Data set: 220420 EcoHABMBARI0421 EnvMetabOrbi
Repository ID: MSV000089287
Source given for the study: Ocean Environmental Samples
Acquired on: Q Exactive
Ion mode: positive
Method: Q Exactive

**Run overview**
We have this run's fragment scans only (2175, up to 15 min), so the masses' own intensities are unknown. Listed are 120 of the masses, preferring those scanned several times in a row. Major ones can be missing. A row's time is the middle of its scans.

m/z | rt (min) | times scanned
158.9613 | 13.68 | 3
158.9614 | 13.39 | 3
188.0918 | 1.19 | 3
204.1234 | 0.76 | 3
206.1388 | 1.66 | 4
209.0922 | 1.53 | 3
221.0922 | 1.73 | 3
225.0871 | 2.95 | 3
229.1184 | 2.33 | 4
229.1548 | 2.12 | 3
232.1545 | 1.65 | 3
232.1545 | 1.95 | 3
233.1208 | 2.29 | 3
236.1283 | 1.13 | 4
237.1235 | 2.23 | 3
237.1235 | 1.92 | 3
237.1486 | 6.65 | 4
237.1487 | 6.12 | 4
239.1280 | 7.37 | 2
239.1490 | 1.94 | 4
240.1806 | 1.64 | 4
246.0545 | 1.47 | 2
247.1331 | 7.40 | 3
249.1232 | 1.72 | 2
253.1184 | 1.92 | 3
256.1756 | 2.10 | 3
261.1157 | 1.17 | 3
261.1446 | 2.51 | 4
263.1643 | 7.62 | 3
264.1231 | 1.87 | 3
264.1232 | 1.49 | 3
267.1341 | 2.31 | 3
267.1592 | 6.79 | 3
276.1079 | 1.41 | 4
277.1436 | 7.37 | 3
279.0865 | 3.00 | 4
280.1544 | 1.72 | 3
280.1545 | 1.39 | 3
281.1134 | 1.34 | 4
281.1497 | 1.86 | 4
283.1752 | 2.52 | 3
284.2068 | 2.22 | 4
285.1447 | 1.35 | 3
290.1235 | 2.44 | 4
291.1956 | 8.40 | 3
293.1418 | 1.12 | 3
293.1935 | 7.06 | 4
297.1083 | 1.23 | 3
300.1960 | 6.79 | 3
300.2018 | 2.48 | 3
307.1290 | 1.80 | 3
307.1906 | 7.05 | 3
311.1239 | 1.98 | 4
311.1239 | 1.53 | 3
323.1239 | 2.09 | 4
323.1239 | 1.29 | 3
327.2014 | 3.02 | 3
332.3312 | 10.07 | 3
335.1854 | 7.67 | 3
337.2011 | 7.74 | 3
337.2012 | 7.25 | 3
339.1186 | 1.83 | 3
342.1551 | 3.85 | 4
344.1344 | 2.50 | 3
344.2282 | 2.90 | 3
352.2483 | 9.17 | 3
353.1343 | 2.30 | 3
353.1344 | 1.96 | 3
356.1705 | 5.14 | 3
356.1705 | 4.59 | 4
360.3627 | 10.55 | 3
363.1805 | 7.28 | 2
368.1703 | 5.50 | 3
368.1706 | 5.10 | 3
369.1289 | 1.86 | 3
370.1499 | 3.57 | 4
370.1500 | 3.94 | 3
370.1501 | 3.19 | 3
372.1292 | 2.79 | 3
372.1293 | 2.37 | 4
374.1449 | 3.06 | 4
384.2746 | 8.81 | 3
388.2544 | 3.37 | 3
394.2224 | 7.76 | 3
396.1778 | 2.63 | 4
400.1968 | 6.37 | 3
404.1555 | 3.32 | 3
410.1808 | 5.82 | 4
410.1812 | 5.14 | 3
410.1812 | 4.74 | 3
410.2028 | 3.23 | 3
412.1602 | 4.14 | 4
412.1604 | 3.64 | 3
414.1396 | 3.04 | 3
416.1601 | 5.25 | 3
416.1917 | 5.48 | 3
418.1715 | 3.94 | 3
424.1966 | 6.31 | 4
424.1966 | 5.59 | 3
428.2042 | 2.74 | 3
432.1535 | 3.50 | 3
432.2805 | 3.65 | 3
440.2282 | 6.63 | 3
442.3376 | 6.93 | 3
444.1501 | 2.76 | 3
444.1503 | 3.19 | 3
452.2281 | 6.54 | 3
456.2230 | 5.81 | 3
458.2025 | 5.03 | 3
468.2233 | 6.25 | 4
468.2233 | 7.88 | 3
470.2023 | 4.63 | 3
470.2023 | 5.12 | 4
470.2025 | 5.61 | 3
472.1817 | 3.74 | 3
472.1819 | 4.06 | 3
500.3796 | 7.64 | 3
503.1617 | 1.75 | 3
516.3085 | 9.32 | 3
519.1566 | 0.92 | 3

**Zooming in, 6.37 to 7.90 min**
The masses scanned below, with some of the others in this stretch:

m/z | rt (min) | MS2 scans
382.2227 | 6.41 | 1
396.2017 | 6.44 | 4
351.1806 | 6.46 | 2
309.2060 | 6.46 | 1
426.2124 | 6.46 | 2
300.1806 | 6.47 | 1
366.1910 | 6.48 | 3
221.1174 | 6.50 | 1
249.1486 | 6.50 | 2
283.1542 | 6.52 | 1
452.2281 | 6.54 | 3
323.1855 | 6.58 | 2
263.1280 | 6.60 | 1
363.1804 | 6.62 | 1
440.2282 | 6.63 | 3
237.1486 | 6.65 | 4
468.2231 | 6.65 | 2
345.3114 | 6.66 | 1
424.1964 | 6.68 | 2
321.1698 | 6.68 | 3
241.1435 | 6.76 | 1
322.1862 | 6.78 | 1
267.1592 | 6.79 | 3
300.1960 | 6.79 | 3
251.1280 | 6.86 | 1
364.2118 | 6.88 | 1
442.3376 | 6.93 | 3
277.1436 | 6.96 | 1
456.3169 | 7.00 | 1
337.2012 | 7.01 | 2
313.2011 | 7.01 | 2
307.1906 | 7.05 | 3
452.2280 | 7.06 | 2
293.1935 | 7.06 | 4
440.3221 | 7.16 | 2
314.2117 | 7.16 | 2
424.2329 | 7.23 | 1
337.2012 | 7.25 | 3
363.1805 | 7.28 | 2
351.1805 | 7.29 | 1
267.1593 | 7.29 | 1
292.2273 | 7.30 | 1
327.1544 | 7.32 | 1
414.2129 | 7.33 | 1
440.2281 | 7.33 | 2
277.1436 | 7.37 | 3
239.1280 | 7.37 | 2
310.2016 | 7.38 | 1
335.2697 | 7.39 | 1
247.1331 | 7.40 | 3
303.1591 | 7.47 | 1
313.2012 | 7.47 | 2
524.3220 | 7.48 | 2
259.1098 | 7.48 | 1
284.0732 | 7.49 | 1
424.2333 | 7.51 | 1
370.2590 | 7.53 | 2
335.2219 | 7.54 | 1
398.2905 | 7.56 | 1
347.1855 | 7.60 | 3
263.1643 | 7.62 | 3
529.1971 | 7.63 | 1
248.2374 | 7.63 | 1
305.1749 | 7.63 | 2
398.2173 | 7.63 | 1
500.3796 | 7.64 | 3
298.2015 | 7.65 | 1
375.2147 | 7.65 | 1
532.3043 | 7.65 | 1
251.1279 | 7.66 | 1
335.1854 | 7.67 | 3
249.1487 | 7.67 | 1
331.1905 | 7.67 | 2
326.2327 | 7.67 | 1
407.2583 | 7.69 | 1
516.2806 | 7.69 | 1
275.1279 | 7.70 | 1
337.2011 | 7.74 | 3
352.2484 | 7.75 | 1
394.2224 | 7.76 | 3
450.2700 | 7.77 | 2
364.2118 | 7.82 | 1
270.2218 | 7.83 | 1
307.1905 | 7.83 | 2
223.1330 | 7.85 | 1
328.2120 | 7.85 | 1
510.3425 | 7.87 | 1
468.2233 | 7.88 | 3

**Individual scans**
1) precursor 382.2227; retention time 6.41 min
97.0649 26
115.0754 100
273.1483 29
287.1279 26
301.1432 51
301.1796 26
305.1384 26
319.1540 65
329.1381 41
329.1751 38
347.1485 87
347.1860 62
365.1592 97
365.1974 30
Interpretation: C20H32NO6+; most likely C20H28O6 as [M+NH4]+. No structure assigned. (p = 0.98).
Peaks:
97.0649 C6H9O+
115.0754 C6H11O2+
273.1483 C17H21O3+
287.1279 C17H19O4+
301.1432 C18H21O4+
301.1796 C19H25O3+
305.1384 C17H21O5+
319.1540 C18H23O5+
329.1751 C20H25O4+ (2 H2O + NH3 lost)
347.1860 C20H27O5+ (H2O + NH3 lost)

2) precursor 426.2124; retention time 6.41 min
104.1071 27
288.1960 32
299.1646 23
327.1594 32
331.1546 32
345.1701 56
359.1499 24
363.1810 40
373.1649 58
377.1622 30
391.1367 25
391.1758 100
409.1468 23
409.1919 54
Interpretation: Composition C21H32NO8+; not identified further. (p = 1.00).
Peaks:
288.1960 C18H26NO2+ (C3H6O6 lost)
299.1646 C19H23O3+
327.1594 C20H23O4+
331.1546 C19H23O5+
345.1701 C20H25O5+
359.1499 C20H23O6+
363.1810 C20H27O6+ (CH5NO2 lost)
373.1649 C21H25O6+ (2 H2O + NH3 lost)
391.1758 C21H27O7+ (H2O + NH3 lost)

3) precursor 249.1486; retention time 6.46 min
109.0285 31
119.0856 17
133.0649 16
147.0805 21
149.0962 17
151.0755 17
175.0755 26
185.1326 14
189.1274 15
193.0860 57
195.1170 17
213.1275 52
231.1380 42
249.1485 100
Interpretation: C15H21O3+; most likely C15H20O3 as [M+H]+. No structure assigned. (p = 0.88).
Peaks:
109.0285 C6H5O2+ (C9H16O lost)
119.0856 C9H11+ (C6H10O3 lost)
133.0649 C9H9O+ (C6H12O2 lost)
147.0805 C10H11O+ (C5H10O2 lost)
149.0962 C10H13O+ (C5H8O2 lost)
151.0755 C9H11O2+ (C6H10O lost)
175.0755 C11H11O2+ (C4H10O lost)
185.1326 C14H17+ (CH2O2 + H2O lost)
189.1274 C13H17O+ (C2H4O2 lost)
193.0860 C11H13O3+ (C4H8 lost)
195.1170 C15H15+ (3 H2O lost)
213.1275 C15H17O+ (2 H2O lost)
231.1380 C15H19O2+ (H2O lost)
249.1485 C15H21O3+ (precursor)

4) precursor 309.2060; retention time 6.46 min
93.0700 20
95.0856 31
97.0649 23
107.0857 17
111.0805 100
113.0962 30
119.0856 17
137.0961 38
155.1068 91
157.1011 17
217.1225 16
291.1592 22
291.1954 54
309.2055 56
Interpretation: Composition C18H29O4+; not identified further. (p = 0.99).
Peaks:
93.0700 C7H9+
95.0856 C7H11+
97.0649 C6H9O+
107.0857 C8H11+
111.0805 C7H11O+ (C11H18O3 lost)
113.0962 C7H13O+ (C11H16O3 lost)
119.0856 C9H11+ (C9H18O4 lost)
137.0961 C9H13O+ (C9H16O3 lost)
155.1068 C9H15O2+ (C9H14O2 lost)
157.1011 C12H13+
291.1954 C18H27O3+ (H2O lost)
309.2055 C18H29O4+ (precursor)

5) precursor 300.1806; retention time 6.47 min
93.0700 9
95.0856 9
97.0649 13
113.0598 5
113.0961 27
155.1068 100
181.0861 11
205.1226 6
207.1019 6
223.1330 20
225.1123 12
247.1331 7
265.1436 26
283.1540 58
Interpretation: C15H26NO5+; most likely C15H22O5 as [M+NH4]+. No structure assigned. (p = 0.99).
Peaks:
93.0700 C7H9+
95.0856 C7H11+
97.0649 C6H9O+
113.0598 C6H9O2+ (C9H17NO3 lost)
113.0961 C7H13O+ (C8H13NO4 lost)
155.1068 C9H15O2+ (C6H11NO3 lost)
181.0861 C10H13O3+ (C5H13NO2 lost)
205.1226 C13H17O2+
207.1019 C12H15O3+
223.1330 C13H19O3+ (C2H7NO2 lost)
225.1123 C12H17O4+ (C3H9NO lost)
247.1331 C15H19O3+ (2 H2O + NH3 lost)
265.1436 C15H21O4+ (H2O + NH3 lost)
283.1540 C15H23O5+ (NH3 lost)

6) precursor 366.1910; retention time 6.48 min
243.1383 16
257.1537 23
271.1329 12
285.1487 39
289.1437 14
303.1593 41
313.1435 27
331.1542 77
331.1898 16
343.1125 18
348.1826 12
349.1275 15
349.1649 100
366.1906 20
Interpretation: Composition C19H28NO6+; not identified further. (p = 1.00).
Peaks:
243.1383 C16H19O2+ (C3H9NO4 lost)
257.1537 C17H21O2+ (C2H7NO4 lost)
271.1329 C17H19O3+
285.1487 C18H21O3+
289.1437 C17H21O4+ (C2H7NO2 lost)
303.1593 C18H23O4+ (CH5NO2 lost)
313.1435 C19H21O4+ (2 H2O + NH3 lost)
331.1542 C19H23O5+ (H2O + NH3 lost)
349.1649 C19H25O6+ (NH3 lost)
366.1906 C19H28NO6+ (precursor)

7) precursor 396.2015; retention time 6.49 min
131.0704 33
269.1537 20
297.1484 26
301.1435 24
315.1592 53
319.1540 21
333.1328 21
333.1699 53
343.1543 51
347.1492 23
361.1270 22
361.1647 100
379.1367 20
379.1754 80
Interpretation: C20H30NO7+; most likely C20H26O7 as [M+NH4]+. No structure assigned. (p = 0.98).
Peaks:
131.0704 C6H11O3+
269.1537 C18H21O2+
297.1484 C19H21O3+
301.1435 C18H21O4+
315.1592 C19H23O4+
319.1540 C18H23O5+ (C2H7NO2 lost)
333.1328 C18H21O6+
333.1699 C19H25O5+ (CH5NO2 lost)
343.1543 C20H23O5+ (2 H2O + NH3 lost)
347.1492 C19H23O6+
361.1647 C20H25O6+ (H2O + NH3 lost)
379.1754 C20H27O7+ (NH3 lost)

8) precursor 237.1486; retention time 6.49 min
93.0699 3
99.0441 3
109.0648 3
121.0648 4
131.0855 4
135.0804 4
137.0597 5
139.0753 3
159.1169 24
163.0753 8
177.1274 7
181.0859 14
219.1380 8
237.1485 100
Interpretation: C14H21O3+; most likely C14H20O3 as [M+H]+. No structure assigned. (p = 0.90).
Peaks:
93.0699 C7H9+ (C7H12O3 lost)
99.0441 C5H7O2+ (C9H14O lost)
109.0648 C7H9O+ (C7H12O2 lost)
121.0648 C8H9O+ (C6H12O2 lost)
131.0855 C10H11+ (C4H10O3 lost)
135.0804 C9H11O+ (C5H10O2 lost)
137.0597 C8H9O2+ (C6H12O lost)
139.0753 C8H11O2+ (C6H10O lost)
159.1169 C12H15+ (C2H6O3 lost)
163.0753 C10H11O2+ (C4H10O lost)
177.1274 C12H17O+ (C2H4O2 lost)
181.0859 C10H13O3+ (C4H8 lost)
219.1380 C14H19O2+ (H2O lost)
237.1485 C14H21O3+ (precursor)

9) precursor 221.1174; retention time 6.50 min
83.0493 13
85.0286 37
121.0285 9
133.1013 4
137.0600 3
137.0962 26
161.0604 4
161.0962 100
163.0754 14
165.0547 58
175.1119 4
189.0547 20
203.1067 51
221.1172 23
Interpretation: Composition C13H17O3+; not identified further. (p = 1.00).
Peaks:
83.0493 C5H7O+ (C8H10O2 lost)
85.0286 C4H5O2+ (C9H12O lost)
121.0285 C7H5O2+ (C6H12O lost)
133.1013 C10H13+ (C3H4O3 lost)
137.0962 C9H13O+ (C4H4O2 lost)
161.0962 C11H13O+ (C2H4O2 lost)
163.0754 C10H11O2+ (C3H6O lost)
165.0547 C9H9O3+ (C4H8 lost)
175.1119 C12H15O+ (CH2O2 lost)
203.1067 C13H15O2+ (H2O lost)
221.1172 C13H17O3+ (precursor)

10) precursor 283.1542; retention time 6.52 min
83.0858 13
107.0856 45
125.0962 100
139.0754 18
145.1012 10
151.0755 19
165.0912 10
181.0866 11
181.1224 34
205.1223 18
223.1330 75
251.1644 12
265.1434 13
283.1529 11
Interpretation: Comes out with scan 5, and the two masses fit one molecule, C15H22O5, as [M+NH4]+ there and [M+H]+ here. That would make the ion C15H23O5+.
Peaks:
83.0858 C6H11+
107.0856 C8H11+ (C7H12O5 lost)
125.0962 C8H13O+ (C7H10O4 lost)
139.0754 C8H11O2+ (C7H12O3 lost)
145.1012 C11H13+ (C4H10O5 lost)
151.0755 C9H11O2+ (C6H12O3 lost)
165.0912 C10H13O2+ (C5H10O3 lost)
181.0866 C10H13O3+ (C5H10O2 lost)
181.1224 C11H17O2+ (C4H6O3 lost)
205.1223 C13H17O2+ (C2H6O3 lost)
223.1330 C13H19O3+ (C2H4O2 lost)
265.1434 C15H21O4+ (H2O lost)
283.1529 C15H23O5+ (precursor)

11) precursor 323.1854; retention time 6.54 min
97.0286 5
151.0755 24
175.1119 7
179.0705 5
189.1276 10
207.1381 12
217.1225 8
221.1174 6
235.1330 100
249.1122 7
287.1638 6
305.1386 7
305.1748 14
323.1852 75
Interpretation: Composition C18H27O5+; not identified further. (p = 1.00).
Peaks:
97.0286 C5H5O2+
151.0755 C9H11O2+ (C9H16O3 lost)
175.1119 C12H15O+ (C6H12O4 lost)
179.0705 C10H11O3+ (C8H16O2 lost)
189.1276 C13H17O+ (C5H10O4 lost)
207.1381 C13H19O2+ (C5H8O3 lost)
217.1225 C14H17O2+ (C4H10O3 lost)
221.1174 C13H17O3+ (C5H10O2 lost)
235.1330 C14H19O3+ (C4H8O2 lost)
249.1122 C14H17O4+ (C4H10O lost)
287.1638 C18H23O3+ (2 H2O lost)
305.1748 C18H25O4+ (H2O lost)
323.1852 C18H27O5+ (precursor)

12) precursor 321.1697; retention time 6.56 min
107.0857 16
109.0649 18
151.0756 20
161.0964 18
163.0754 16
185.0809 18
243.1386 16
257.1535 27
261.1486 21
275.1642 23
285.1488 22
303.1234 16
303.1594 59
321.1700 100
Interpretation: Composition C18H25O5+; not identified further. (p = 1.00).
Peaks:
107.0857 C8H11+
109.0649 C7H9O+
151.0756 C9H11O2+ (C9H14O3 lost)
161.0964 C11H13O+ (C7H12O4 lost)
163.0754 C10H11O2+ (C8H14O3 lost)
185.0809 C9H13O4+ (C9H12O lost)
243.1386 C16H19O2+ (C2H6O3 lost)
257.1535 C17H21O2+ (CH2O2 + H2O lost)
261.1486 C16H21O3+ (C2H4O2 lost)
275.1642 C17H23O3+ (CH2O2 lost)
285.1488 C18H21O3+ (2 H2O lost)
303.1594 C18H23O4+ (H2O lost)
321.1700 C18H25O5+ (precursor)

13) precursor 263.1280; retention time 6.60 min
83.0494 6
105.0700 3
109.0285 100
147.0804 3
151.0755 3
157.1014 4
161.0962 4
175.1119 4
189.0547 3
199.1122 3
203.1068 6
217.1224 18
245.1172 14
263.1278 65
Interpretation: Composition C15H19O4+; not identified further. (p = 1.00).
Peaks:
83.0494 C5H7O+ (C10H12O3 lost)
109.0285 C6H5O2+ (C9H14O2 lost)
203.1068 C13H15O2+ (C2H4O2 lost)
217.1224 C14H17O2+ (CH2O2 lost)
245.1172 C15H17O3+ (H2O lost)
263.1278 C15H19O4+ (precursor)

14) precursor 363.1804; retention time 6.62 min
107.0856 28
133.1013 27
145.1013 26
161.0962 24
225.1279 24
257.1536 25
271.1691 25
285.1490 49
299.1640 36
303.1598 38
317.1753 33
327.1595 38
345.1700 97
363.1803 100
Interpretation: Composition C20H27O6+; not identified further. (p = 1.00).
Peaks:
107.0856 C8H11+
133.1013 C10H13+
145.1013 C11H13+
161.0962 C11H13O+
225.1279 C16H17O+ (C4H10O5 lost)
257.1536 C17H21O2+ (C3H6O4 lost)
271.1691 C18H23O2+ (C2H4O4 lost)
285.1490 C18H21O3+ (C2H6O3 lost)
299.1640 C19H23O3+ (CH2O2 + H2O lost)
303.1598 C18H23O4+ (C2H4O2 lost)
317.1753 C19H25O4+ (CH2O2 lost)
327.1595 C20H23O4+ (2 H2O lost)
345.1700 C20H25O5+ (H2O lost)
363.1803 C20H27O6+ (precursor)

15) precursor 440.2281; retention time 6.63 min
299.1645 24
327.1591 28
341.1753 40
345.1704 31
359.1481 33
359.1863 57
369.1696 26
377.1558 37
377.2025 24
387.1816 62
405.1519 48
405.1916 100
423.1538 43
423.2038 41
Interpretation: C22H34NO8+; most likely C22H30O8 as [M+NH4]+. No structure assigned. (p = 0.96).
Peaks:
299.1645 C19H23O3+
327.1591 C20H23O4+
341.1753 C21H25O4+
345.1704 C20H25O5+
359.1481 C20H23O6+
359.1863 C21H27O5+
369.1696 C22H25O5+
387.1816 C22H27O6+ (2 H2O + NH3 lost)
405.1916 C22H29O7+ (H2O + NH3 lost)

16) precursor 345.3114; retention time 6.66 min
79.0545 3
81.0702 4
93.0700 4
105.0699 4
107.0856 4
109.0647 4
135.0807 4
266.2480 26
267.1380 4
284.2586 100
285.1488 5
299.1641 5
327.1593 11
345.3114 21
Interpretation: Tentative formulas, best first: C19H41N2O3+, score 0.46.

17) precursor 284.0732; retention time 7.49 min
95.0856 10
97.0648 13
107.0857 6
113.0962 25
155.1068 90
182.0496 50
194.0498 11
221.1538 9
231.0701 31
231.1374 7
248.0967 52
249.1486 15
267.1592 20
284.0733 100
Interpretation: Losses from the precursor: HCl to 248.0967. Fragments with one fitting formula: 97.0648 C6H9O+.

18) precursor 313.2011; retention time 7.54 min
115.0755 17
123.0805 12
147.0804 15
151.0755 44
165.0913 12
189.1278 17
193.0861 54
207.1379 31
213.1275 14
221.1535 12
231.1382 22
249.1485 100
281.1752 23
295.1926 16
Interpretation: C17H29O5+; most likely C17H28O5 as [M+H]+. No structure assigned. (p = 0.83).
Possible structures for C17H28O5 [M+H]+ (probability):
Arteether, CCOC1OC2OC3(C)CCC4C(C)CCC(C1C)C24OO3 0.11
methyl 9-(2-methoxy-3,4-dimethyl-5-oxofuran-2-yl)nonanoate, COC(=O)CCCCCCCCC1(OC)OC(=O)C(C)=C1C 0.10
not listed 0.79
Peaks:
115.0755 C6H11O2+ (C11H18O3 lost)
123.0805 C8H11O+ (C9H18O4 lost)
147.0804 C10H11O+
151.0755 C9H11O2+ (C8H18O3 lost)
165.0913 C10H13O2+ (C7H16O3 lost)
207.1379 C13H19O2+ (C4H10O3 lost)
213.1275 C15H17O+
221.1535 C14H21O2+ (C3H8O3 lost)
231.1382 C15H19O2+
249.1485 C15H21O3+
281.1752 C16H25O4+ (CH4O lost)

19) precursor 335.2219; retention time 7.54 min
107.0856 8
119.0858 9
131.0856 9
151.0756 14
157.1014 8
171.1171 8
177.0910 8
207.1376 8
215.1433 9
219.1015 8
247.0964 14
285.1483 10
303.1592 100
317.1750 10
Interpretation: C20H31O4+; most likely C20H30O4 as [M+H]+. No structure assigned. Some main peaks are unassigned, so the spectrum may be mixed.

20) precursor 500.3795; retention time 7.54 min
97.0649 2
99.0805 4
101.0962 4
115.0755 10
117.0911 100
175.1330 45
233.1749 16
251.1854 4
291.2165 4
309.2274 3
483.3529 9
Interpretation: [M+NH4]+ of C24H50O9, probably PPG (8), CC(O)COC(C)COC(C)COC(C)COC(C)COC(C)COC(C)COC(C)CO. (p = 0.77).
Possible structures for C24H50O9 [M+NH4]+ (probability):
PPG (8), CC(O)COC(C)COC(C)COC(C)COC(C)COC(C)COC(C)COC(C)CO 0.77
OCCCOCCCOCCCOCCCOCCCOCCCOCCCOCCCO 0.05
CC(O)COC(C)COC(C)COC(C)COCC(C)OCC(C)OCC(C)OCC(C)O 0.04
not listed 0.14
Peaks:
99.0805 C6H11O+
115.0755 C6H11O2+
117.0911 C6H13O2+
175.1330 C9H19O3+
233.1749 C12H25O4+
483.3529 C24H51O9+ (NH3 lost)

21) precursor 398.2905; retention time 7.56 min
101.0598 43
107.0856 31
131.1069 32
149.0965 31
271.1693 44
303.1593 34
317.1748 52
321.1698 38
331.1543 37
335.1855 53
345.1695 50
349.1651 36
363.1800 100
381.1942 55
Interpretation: C22H40NO5+; most likely C22H36O5 as [M+NH4]+. No structure assigned. Some main peaks are unassigned, so the spectrum may be mixed.

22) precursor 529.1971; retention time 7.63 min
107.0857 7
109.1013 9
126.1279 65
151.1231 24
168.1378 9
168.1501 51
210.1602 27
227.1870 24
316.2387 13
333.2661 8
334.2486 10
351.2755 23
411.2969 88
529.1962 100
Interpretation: Fragments with one fitting formula: 168.1501 C9H18N3+, 151.1231 C9H15N2+, 126.1279 C8H16N+, 109.1013 C8H13+, 107.0857 C8H11+.

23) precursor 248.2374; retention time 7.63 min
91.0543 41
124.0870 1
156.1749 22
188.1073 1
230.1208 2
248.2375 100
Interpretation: [M]+ of C17H30N, probably Benzyl-dimethyl-octylammonium, CCCCCCCC[N+](C)(C)Cc1ccccc1. (p = 0.75).
Possible structures for C17H30N [M]+ (probability):
Benzyl-dimethyl-octylammonium, CCCCCCCC[N+](C)(C)Cc1ccccc1 0.75
not listed 0.25
Peaks:
91.0543 C7H7+ benzyl/tropylium
156.1749 C10H22N+ (C7H8 lost)
248.2375 C17H30N+ (precursor)

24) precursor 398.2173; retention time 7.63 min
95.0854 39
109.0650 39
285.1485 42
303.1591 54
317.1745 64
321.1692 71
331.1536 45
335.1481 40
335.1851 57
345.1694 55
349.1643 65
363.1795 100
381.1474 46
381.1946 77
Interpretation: C20H32NO7+; most likely C20H28O7 as [M+NH4]+. No structure assigned. (p = 0.96).
Peaks:
95.0854 C7H11+
109.0650 C7H9O+
285.1485 C18H21O3+
303.1591 C18H23O4+
317.1745 C19H25O4+
321.1692 C18H25O5+ (C2H7NO2 lost)
331.1536 C19H23O5+
335.1851 C19H27O5+ (CH5NO2 lost)
345.1694 C20H25O5+ (2 H2O + NH3 lost)
349.1643 C19H25O6+
363.1795 C20H27O6+ (H2O + NH3 lost)

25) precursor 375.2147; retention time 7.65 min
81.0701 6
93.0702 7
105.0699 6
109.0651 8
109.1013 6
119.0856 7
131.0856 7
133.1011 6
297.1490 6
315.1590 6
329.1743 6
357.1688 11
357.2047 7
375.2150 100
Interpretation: C20H32NaO5+; most likely C20H32O5 as [M+Na]+. No structure assigned. (p = 0.77).
Peaks:
81.0701 C6H9+
93.0702 C7H9+
105.0699 C8H9+
109.0651 C7H9O+
109.1013 C8H13+
119.0856 C9H11+
131.0856 C10H11+
133.1011 C10H13+
357.2047 C20H30NaO4+ (H2O lost)
375.2150 C20H32NaO5+ (precursor)

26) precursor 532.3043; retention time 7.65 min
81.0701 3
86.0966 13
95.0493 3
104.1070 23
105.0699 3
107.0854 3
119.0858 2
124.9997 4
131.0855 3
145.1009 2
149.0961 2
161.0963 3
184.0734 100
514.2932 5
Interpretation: Likely the lipid PC 18:3 (C26H46NO8P, [M+H]+). (p = 0.75).
Peaks:
86.0966 C5H12N+
104.1070 C5H14NO+
124.9997 C2H6O4P+
184.0734 C5H15NO4P+
514.2932 C26H45NO7P+ (H2O lost)

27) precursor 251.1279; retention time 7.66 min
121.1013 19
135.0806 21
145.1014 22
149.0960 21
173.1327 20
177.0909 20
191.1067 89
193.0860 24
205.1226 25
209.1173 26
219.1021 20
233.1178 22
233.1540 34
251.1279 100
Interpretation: C14H19O4+; most likely C14H18O4 as [M+H]+. No structure assigned. (p = 0.84).
Peaks:
121.1013 C9H13+ (C5H6O4 lost)
135.0806 C9H11O+ (C5H8O3 lost)
145.1014 C11H13+ (C3H6O4 lost)
149.0960 C10H13O+ (C4H6O3 lost)
173.1327 C13H17+ (CH2O4 lost)
177.0909 C11H13O2+ (C3H6O2 lost)
191.1067 C12H15O2+ (C2H4O2 lost)
193.0860 C11H13O3+ (C3H6O lost)
205.1226 C13H17O2+ (CH2O2 lost)
209.1173 C12H17O3+ (C2H2O lost)
219.1021 C13H15O3+ (CH4O lost)
233.1178 C14H17O3+ (H2O lost)
251.1279 C14H19O4+ (precursor)

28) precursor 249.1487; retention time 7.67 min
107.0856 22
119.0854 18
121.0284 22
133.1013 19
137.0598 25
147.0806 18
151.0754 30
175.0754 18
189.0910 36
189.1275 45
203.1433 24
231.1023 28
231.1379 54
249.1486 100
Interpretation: Composition C15H21O3+; not identified further. (p = 1.00).
Peaks:
107.0856 C8H11+ (C7H10O3 lost)
119.0854 C9H11+ (C6H10O3 lost)
121.0284 C7H5O2+ (C8H16O lost)
133.1013 C10H13+ (C5H8O3 lost)
137.0598 C8H9O2+ (C7H12O lost)
147.0806 C10H11O+ (C5H10O2 lost)
151.0754 C9H11O2+ (C6H10O lost)
175.0754 C11H11O2+ (C4H10O lost)
189.0910 C12H13O2+ (C3H8O lost)
189.1275 C13H17O+ (C2H4O2 lost)
203.1433 C14H19O+ (CH2O2 lost)
231.1379 C15H19O2+ (H2O lost)
249.1486 C15H21O3+ (precursor)

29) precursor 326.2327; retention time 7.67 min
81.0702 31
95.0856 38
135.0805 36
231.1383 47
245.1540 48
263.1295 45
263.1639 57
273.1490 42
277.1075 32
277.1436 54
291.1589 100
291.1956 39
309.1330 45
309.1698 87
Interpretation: C18H32NO4+; most likely C18H28O4 as [M+NH4]+. No structure assigned. (p = 0.81).
Peaks:
81.0702 C6H9+
95.0856 C7H11+
135.0805 C9H11O+ (C9H21NO3 lost)
231.1383 C15H19O2+
245.1540 C16H21O2+
263.1639 C16H23O3+
291.1956 C18H27O3+ (H2O + NH3 lost)

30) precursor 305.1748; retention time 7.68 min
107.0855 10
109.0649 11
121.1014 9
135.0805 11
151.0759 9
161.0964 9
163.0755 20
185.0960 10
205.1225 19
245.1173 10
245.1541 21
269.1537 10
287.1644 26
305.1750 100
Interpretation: Composition C18H25O4+; not identified further. (p = 1.00).
Peaks:
107.0855 C8H11+ (C10H14O4 lost)
109.0649 C7H9O+ (C11H16O3 lost)
121.1014 C9H13+ (C9H12O4 lost)
135.0805 C9H11O+ (C9H14O3 lost)
151.0759 C9H11O2+ (C9H14O2 lost)
161.0964 C11H13O+ (C7H12O3 lost)
163.0755 C10H11O2+ (C8H14O2 lost)
185.0960 C13H13O+ (C5H12O3 lost)
205.1225 C13H17O2+ (C5H8O2 lost)
245.1173 C15H17O3+ (C3H8O lost)
245.1541 C16H21O2+ (C2H4O2 lost)
269.1537 C18H21O2+ (2 H2O lost)
287.1644 C18H23O3+ (H2O lost)
305.1750 C18H25O4+ (precursor)

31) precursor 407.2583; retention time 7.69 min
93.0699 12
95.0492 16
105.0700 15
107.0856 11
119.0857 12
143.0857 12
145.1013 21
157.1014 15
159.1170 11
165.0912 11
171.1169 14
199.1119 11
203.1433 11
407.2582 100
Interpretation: Ion formula probably C27H35O3+. (p = 0.84).
Peaks:
93.0699 C7H9+
95.0492 C6H7O+
105.0700 C8H9+
107.0856 C8H11+
119.0857 C9H11+
143.0857 C11H11+
145.1013 C11H13+
157.1014 C12H13+
159.1170 C12H15+
165.0912 C10H13O2+
171.1169 C13H15+
199.1119 C14H15O+
203.1433 C14H19O+
407.2582 C27H35O3+ (precursor)

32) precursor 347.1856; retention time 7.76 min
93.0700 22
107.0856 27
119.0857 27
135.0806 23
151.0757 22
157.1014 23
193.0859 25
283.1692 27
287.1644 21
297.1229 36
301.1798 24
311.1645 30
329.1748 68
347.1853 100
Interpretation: Composition C20H27O5+; not identified further. (p = 1.00).
Peaks:
93.0700 C7H9+
107.0856 C8H11+
119.0857 C9H11+
135.0806 C9H11O+
151.0757 C9H11O2+ (C11H16O3 lost)
157.1014 C12H13+ (C8H14O5 lost)
193.0859 C11H13O3+ (C9H14O2 lost)
283.1692 C19H23O2+ (CH2O2 + H2O lost)
287.1644 C18H23O3+ (C2H4O2 lost)
301.1798 C19H25O3+ (CH2O2 lost)
311.1645 C20H23O3+ (2 H2O lost)
329.1748 C20H25O4+ (H2O lost)
347.1853 C20H27O5+ (precursor)

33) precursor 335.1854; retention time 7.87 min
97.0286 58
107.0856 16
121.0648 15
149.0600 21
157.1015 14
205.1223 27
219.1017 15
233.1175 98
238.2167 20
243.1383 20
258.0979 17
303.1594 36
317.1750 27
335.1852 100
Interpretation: Composition C19H27O5+; not identified further. (p = 1.00).
Peaks:
97.0286 C5H5O2+
107.0856 C8H11+
121.0648 C8H9O+
149.0600 C9H9O2+ (C10H18O3 lost)
157.1015 C12H13+ (C7H14O5 lost)
205.1223 C13H17O2+ (C6H10O3 lost)
219.1017 C13H15O3+ (C6H12O2 lost)
233.1175 C14H17O3+ (C5H10O2 lost)
243.1383 C16H19O2+ (C3H8O3 lost)
303.1594 C18H23O4+ (CH4O lost)
317.1750 C19H25O4+ (H2O lost)
335.1852 C19H27O5+ (precursor)

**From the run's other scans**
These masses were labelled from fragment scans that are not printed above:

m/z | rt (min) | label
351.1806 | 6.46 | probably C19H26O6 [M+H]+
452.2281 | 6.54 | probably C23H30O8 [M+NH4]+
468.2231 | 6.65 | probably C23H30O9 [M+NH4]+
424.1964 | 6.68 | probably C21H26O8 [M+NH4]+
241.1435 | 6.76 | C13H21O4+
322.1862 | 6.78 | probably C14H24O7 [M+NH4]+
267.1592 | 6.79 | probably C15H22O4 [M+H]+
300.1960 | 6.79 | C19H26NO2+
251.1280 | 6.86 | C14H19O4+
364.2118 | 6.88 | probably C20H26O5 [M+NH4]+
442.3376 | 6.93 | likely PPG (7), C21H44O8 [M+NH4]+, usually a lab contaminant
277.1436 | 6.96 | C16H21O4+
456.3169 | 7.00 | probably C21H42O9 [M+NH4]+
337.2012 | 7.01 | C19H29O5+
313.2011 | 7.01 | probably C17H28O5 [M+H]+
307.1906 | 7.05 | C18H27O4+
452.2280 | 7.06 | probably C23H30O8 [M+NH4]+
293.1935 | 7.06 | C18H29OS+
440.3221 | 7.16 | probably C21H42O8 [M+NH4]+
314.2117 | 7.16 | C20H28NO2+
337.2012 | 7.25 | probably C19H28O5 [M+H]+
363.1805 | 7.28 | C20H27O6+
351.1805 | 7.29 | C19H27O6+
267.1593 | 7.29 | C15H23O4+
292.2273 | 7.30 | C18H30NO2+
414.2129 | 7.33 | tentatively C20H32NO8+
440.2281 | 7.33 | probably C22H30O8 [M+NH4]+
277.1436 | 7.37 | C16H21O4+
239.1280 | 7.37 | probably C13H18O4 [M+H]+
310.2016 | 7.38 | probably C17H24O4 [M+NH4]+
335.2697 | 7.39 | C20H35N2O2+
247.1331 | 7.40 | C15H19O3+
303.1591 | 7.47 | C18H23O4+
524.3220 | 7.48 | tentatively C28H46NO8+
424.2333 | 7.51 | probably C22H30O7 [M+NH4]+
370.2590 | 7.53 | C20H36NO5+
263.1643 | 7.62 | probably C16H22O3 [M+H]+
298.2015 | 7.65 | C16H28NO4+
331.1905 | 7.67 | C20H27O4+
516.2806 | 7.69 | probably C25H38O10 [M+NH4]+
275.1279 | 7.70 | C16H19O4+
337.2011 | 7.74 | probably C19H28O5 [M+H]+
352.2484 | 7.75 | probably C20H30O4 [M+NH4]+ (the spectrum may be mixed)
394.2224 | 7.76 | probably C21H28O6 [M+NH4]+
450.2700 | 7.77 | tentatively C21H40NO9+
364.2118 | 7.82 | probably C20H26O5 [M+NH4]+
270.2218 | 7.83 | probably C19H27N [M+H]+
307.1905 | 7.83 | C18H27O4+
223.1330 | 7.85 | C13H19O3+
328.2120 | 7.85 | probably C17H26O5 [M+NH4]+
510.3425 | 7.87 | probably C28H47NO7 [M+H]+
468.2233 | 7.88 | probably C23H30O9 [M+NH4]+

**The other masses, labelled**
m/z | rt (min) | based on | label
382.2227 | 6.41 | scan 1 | probably C20H28O6 [M+NH4]+
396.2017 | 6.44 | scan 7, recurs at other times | probably C20H26O7 [M+NH4]+ (perhaps background, or a peak's tail)
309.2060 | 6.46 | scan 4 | C18H29O4+
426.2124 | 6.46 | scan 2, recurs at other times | C21H32NO8+ (perhaps background, or a peak's tail)
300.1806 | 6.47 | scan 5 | probably C15H22O5 [M+NH4]+
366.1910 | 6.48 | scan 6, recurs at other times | C19H28NO6+ (perhaps background, or a peak's tail)
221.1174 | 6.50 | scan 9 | C13H17O3+
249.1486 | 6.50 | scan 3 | probably C15H20O3 [M+H]+
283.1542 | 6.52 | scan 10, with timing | probably [M+H]+ of the molecule that gives 300.1806 (C15H22O5)
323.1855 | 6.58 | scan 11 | C18H27O5+
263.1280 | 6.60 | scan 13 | C15H19O4+
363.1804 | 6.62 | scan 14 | C20H27O6+
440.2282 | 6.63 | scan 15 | probably C22H30O8 [M+NH4]+
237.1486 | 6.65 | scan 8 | probably C14H20O3 [M+H]+
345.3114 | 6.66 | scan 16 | unknown
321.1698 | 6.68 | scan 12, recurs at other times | C18H25O5+ (perhaps background, or a peak's tail)
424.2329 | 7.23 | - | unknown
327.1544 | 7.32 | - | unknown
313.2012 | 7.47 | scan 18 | probably C17H28O5 [M+H]+
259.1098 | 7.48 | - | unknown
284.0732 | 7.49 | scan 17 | unknown
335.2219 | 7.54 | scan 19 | probably C20H30O4 [M+H]+ (the spectrum may be mixed)
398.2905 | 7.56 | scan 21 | probably C22H36O5 [M+NH4]+ (the spectrum may be mixed)
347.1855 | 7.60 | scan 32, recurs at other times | C20H27O5+ (perhaps background, or a peak's tail)
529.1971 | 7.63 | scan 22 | unknown
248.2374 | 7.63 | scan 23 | likely Benzyl-dimethyl-octylammonium, C17H30N [M]+, usually a lab contaminant
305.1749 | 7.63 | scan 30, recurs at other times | C18H25O4+ (perhaps background, or a peak's tail)
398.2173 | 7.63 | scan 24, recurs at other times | probably C20H28O7 [M+NH4]+ (perhaps background, or a peak's tail)
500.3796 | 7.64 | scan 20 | likely PPG (8), C24H50O9 [M+NH4]+, usually a lab contaminant
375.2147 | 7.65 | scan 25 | probably C20H32O5 [M+Na]+
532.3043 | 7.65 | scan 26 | likely PC 18:3, C26H46NO8P [M+H]+
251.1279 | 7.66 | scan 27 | probably C14H18O4 [M+H]+
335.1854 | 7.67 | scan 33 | C19H27O5+
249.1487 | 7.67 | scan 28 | C15H21O3+
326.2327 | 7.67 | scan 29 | probably C18H28O4 [M+NH4]+
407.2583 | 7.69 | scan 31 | tentatively C27H35O3+

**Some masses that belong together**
- At 6.47 min, 2 masses probably come from one molecule, C15H22O5: 300.1806 [M+NH4]+ and 283.1542 [M+H]+.